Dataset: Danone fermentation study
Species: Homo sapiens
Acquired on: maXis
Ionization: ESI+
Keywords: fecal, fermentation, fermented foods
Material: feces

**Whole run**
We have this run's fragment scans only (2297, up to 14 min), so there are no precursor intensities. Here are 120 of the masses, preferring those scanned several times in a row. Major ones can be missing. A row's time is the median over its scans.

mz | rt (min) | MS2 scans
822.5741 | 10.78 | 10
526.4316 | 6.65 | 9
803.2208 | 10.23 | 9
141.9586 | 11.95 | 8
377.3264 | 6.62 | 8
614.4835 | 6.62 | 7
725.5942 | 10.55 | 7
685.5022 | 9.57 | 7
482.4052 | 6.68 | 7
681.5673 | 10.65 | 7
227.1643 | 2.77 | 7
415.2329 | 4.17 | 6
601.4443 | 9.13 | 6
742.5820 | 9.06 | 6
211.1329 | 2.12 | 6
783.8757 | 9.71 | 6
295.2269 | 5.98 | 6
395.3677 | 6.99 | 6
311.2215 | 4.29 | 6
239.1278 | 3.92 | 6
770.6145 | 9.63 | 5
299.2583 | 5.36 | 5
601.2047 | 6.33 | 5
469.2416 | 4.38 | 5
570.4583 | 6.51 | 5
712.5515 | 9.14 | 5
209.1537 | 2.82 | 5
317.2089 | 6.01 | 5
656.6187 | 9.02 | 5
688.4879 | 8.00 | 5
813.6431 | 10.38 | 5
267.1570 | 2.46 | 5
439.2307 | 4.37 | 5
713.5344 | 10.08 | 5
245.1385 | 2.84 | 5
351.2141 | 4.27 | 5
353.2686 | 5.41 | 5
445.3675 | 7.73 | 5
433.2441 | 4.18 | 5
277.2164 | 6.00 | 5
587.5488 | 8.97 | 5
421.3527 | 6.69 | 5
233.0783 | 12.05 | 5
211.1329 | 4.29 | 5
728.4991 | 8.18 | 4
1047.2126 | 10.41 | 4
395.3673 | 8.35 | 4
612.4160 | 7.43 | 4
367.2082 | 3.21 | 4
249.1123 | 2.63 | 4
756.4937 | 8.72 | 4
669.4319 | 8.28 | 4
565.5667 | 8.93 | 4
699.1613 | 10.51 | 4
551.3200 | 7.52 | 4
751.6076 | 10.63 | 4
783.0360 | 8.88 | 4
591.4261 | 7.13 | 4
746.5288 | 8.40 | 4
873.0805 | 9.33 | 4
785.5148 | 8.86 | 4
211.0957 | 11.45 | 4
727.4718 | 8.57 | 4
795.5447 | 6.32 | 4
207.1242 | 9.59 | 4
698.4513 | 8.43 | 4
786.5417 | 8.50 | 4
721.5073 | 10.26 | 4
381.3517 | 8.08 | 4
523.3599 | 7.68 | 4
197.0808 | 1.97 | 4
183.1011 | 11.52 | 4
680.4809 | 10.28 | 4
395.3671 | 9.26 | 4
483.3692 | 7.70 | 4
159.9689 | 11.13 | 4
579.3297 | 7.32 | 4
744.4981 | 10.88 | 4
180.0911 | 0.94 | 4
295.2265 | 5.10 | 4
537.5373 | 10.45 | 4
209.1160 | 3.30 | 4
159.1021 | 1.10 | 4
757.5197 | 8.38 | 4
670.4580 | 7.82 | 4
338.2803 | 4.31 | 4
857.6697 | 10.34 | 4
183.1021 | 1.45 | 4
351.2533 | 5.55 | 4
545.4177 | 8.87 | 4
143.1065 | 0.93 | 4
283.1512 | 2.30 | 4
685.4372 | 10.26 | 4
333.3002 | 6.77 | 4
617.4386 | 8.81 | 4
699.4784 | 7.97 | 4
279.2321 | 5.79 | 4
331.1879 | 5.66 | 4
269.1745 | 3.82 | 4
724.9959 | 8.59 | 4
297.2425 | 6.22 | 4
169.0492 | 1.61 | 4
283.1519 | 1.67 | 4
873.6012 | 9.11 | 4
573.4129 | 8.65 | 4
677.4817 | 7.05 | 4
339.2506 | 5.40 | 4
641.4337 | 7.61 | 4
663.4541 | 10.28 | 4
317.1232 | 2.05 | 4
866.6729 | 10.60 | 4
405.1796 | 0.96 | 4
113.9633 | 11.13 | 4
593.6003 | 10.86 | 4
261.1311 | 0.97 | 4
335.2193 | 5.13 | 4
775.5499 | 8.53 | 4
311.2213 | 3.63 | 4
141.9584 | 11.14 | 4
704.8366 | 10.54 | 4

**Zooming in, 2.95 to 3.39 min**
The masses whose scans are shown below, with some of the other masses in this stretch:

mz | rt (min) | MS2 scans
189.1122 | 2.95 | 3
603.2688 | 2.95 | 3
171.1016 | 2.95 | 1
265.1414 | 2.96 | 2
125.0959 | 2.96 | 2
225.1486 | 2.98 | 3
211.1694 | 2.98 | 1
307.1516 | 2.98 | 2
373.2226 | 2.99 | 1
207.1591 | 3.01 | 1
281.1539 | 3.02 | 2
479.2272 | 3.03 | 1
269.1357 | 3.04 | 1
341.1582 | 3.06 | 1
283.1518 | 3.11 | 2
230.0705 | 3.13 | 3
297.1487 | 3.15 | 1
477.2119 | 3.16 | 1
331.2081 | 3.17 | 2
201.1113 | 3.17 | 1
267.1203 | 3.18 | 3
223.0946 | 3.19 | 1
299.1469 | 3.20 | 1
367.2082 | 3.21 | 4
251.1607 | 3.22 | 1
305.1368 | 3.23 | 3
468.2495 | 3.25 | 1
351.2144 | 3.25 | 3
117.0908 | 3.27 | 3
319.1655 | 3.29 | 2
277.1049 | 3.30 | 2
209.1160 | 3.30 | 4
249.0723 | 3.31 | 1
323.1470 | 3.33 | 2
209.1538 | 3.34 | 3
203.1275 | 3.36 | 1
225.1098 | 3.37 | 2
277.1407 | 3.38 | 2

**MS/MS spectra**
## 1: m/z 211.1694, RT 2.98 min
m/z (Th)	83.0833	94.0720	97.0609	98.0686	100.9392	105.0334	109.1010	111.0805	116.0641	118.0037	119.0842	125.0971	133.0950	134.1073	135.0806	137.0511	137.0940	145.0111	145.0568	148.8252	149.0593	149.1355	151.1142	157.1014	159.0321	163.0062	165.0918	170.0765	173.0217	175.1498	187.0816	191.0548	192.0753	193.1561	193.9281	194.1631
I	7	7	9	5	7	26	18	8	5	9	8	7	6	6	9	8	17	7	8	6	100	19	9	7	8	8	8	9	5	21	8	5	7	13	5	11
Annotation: Best ion formula, uncertain: C13H23O2+.

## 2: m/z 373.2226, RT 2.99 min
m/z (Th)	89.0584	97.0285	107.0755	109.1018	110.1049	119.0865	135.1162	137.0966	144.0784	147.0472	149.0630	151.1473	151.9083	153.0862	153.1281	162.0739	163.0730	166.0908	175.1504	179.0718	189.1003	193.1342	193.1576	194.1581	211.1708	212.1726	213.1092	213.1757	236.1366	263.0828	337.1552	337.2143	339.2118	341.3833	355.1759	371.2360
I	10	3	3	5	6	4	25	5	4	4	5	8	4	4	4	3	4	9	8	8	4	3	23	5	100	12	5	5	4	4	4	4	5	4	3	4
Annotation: The ion is C19H33O7+. This scan alone may not settle the call.

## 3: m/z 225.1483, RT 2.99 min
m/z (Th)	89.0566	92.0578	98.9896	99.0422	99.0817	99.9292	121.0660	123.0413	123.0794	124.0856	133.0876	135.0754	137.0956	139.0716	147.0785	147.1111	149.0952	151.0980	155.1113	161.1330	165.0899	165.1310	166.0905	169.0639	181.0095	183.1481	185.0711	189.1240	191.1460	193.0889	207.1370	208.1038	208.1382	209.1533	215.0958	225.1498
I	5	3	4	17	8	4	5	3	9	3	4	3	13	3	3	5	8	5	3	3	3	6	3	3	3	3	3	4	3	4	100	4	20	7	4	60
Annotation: Likely formula C13H20O3 ([M+H]+, ion C13H21O3+).
Fragment ions:
225.1498 = C13H21O3+ (precursor)
207.1370 = C13H19O2+ loss of H2O
149.0952 = C10H13O+ loss of C3H8O2
137.0956 = C9H13O+ loss of C4H8O2

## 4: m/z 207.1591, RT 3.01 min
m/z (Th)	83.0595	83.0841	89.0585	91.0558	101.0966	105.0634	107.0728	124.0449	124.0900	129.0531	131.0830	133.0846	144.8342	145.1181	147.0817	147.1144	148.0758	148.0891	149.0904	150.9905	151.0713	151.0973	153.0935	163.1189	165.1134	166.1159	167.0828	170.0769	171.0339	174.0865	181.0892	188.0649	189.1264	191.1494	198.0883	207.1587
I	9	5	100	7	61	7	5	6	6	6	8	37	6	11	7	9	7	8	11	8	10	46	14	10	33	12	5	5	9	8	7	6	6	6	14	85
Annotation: The ion is C10H23O4+.

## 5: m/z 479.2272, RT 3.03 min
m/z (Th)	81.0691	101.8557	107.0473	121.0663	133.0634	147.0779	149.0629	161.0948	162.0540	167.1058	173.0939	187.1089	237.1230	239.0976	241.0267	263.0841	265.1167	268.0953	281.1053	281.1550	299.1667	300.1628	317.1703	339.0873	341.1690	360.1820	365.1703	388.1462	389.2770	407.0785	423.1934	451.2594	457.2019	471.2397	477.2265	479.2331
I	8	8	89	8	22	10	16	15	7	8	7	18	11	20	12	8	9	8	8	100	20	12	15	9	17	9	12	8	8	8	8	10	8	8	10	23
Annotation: The ion is C25H35O9+. This scan alone may not settle the call. Some main peaks are unassigned, so the spectrum may be mixed.

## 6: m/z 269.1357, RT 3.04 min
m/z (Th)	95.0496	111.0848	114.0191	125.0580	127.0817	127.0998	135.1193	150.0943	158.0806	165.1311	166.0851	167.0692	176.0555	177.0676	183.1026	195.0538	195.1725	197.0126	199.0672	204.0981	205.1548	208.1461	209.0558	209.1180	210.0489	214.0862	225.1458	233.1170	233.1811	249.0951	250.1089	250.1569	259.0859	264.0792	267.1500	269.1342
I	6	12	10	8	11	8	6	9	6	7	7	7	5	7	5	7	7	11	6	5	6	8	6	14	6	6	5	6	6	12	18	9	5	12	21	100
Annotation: Neutral losses: CO2 to 225.1458. No confident formula. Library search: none.

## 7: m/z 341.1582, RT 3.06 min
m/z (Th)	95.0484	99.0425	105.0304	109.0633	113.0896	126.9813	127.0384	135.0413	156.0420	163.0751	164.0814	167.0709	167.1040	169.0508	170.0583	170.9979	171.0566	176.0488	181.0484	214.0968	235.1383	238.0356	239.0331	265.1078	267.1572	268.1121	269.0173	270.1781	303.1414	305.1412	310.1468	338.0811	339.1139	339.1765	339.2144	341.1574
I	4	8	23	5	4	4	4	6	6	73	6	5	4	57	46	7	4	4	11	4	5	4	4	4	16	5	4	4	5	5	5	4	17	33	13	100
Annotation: Best ion formula, uncertain: C17H25O7+. This scan alone may not settle the call.

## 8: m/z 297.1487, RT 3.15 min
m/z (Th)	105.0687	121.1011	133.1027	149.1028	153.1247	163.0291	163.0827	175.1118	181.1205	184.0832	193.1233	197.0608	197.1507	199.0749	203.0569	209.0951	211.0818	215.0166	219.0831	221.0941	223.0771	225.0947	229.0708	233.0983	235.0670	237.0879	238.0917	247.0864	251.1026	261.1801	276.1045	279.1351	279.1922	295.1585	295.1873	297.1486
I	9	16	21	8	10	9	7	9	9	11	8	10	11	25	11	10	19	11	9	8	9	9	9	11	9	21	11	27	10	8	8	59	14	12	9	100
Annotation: Best ion formula, uncertain: C19H21O3+.

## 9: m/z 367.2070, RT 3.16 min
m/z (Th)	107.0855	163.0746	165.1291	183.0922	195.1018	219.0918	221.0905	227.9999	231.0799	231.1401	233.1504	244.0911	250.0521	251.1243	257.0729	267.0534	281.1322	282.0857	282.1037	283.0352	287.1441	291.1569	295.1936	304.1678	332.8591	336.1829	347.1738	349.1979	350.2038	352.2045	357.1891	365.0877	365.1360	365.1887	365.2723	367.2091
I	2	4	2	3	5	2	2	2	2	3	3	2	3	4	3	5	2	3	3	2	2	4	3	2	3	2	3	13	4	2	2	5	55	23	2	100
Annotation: Best ion formula, uncertain: C18H32NaO6+. This scan alone may not settle the call.

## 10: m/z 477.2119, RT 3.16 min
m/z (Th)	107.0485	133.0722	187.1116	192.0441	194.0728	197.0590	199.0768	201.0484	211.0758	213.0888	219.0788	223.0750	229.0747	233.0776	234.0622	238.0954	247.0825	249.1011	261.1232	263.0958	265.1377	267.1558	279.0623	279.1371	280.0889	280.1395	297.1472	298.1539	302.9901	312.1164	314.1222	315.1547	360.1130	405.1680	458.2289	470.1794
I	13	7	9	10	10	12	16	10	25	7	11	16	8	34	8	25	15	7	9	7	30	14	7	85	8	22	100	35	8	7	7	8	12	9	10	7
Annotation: Likely formula C25H32O9 ([M+H]+, ion C25H33O9+). This scan alone may not settle the call.
Fragment ions:
405.1680 = C25H25O5+
297.1472 = C19H21O3+ loss of C6H12O6
279.1371 = C19H19O2+ loss of C6H14O7
223.0750 = C15H11O2+
211.0758 = C14H11O2+
197.0590 = C13H9O2+
194.0728 = C14H10O+•
187.1116 = C13H15O+
107.0485 = C7H7O+

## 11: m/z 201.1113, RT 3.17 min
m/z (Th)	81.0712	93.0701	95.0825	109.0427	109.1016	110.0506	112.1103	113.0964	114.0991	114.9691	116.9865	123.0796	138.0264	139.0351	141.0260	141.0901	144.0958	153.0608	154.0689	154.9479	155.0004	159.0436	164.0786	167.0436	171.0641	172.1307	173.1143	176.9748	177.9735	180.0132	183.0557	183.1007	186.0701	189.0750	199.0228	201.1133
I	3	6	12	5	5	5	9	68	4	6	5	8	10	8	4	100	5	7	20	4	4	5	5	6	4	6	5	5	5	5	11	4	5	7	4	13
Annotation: Best ion formula, uncertain: C10H17O4+. This scan alone may not settle the call.
Fragment ions:
201.1133 = C10H17O4+ (precursor)
141.0901 = C8H13O2+ loss of C2H4O2
123.0796 = C8H11O+ loss of C2H6O3
113.0964 = C7H13O+ loss of C3H4O3
109.1016 = C8H13+ loss of C2H4O4
93.0701 = C7H9+ loss of C3H8O4

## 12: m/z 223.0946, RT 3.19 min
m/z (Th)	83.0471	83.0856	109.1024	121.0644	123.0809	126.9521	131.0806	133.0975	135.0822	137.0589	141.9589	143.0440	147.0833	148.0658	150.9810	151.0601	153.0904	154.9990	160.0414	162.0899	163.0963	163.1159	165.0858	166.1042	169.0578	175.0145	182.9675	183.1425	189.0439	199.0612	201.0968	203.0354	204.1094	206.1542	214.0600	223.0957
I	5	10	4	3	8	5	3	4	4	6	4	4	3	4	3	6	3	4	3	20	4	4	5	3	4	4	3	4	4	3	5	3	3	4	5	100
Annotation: By mass alone: 133.0975 C5H13N2O2+, 123.0809 C8H11O+, 83.0856 C6H11+. No confident formula. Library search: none.

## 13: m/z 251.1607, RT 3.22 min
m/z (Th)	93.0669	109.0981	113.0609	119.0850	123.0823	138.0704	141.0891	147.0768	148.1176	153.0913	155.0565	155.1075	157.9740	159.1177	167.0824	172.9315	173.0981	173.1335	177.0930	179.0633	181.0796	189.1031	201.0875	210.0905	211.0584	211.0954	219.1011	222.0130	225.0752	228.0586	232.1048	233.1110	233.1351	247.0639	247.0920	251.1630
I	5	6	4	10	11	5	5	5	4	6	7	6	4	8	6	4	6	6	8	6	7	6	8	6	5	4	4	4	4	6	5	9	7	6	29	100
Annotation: By mass alone: 147.0768 C5H11N2O3+. No confident formula. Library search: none.

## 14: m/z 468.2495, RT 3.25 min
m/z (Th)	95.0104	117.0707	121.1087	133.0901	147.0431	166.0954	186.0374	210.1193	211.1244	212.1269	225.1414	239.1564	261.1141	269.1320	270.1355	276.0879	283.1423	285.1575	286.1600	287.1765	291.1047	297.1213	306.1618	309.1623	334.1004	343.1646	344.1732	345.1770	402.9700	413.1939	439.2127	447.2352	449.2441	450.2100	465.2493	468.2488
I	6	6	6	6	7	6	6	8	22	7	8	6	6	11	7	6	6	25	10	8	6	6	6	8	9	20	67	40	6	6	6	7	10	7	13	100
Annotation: Best ion formula, uncertain: C26H34N3O5+. May be an in-source fragment.
Fragment ions:
468.2488 = C26H34N3O5+ (precursor)
344.1732 = C19H24N2O4+•
343.1646 = C19H23N2O4+ loss of C7H11NO
309.1623 = C24H21+
287.1765 = C17H23N2O2+ loss of C9H11NO3
285.1575 = C14H23NO5+•
276.0879 = C14H14NO5+ loss of C12H20N2
270.1355 = C16H18N2O2+•
117.0707 = C9H9+

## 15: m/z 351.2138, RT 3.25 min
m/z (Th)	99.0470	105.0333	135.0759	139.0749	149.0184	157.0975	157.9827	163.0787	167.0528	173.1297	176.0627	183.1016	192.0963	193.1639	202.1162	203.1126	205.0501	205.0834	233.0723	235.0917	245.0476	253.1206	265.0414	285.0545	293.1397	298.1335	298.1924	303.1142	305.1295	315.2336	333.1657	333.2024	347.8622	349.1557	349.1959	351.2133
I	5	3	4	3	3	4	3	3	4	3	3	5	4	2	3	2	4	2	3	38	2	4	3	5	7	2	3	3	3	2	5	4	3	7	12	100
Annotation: Best ion formula, uncertain: C18H32NaO5+. This spectrum alone may not be enough to confirm it.

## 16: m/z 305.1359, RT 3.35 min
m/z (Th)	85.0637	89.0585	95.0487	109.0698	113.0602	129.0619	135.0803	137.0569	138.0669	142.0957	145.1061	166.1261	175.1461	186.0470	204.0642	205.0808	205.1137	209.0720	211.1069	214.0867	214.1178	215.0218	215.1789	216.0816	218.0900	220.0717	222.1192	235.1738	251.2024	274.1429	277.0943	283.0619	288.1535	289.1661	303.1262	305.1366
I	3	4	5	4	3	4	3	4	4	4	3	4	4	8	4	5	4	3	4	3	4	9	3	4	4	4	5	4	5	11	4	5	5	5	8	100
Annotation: Best ion formula, uncertain: C15H22NaO5+.

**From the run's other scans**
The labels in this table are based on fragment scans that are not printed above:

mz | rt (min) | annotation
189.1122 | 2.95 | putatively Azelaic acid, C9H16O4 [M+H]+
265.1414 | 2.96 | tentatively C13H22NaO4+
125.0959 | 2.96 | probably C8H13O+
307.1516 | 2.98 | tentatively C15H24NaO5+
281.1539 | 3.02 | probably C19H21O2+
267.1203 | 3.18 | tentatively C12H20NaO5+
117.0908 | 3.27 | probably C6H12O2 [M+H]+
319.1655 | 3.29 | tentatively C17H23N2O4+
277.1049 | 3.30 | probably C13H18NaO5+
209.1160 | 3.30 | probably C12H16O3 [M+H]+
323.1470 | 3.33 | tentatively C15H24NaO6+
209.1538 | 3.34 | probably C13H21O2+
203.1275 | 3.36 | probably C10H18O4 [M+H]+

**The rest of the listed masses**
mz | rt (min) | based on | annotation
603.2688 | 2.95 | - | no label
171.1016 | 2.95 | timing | probably [M+H-H2O]+ of the molecule that gives 189.1122 (putatively Azelaic acid)
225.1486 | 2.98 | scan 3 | probably C13H20O3 [M+H]+
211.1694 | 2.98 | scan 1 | tentatively C13H23O2+
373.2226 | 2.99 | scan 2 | probably C19H33O7+
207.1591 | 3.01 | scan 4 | probably C10H23O4+
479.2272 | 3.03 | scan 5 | probably C25H35O9+ (the spectrum may be mixed)
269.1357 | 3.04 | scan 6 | no label
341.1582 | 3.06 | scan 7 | tentatively C17H25O7+
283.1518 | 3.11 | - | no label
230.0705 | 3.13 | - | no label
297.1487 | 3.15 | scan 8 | tentatively C19H21O3+
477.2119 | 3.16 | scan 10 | probably C25H32O9 [M+H]+
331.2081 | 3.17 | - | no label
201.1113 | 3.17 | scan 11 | tentatively C10H17O4+
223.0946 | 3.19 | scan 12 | no label
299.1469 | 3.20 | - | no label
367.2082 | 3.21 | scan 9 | tentatively C18H32NaO6+
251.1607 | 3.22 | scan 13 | no label
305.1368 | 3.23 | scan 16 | tentatively C15H22NaO5+
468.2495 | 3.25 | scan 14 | tentatively C26H34N3O5+
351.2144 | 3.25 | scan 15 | tentatively C18H32NaO5+
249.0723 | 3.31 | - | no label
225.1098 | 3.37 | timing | probably [M+Na]+ of the molecule that gives 203.1275 (C10H18O4)
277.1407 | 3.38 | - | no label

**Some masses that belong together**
- At 2.95 min, 2 masses probably come from one molecule, putatively Azelaic acid (C9H16O4): 189.1122 [M+H]+ and 171.1016 [M+H-H2O]+.
- At 3.36 min, 2 masses probably come from one molecule, C10H18O4: 203.1275 [M+H]+ and 225.1098 [M+Na]+.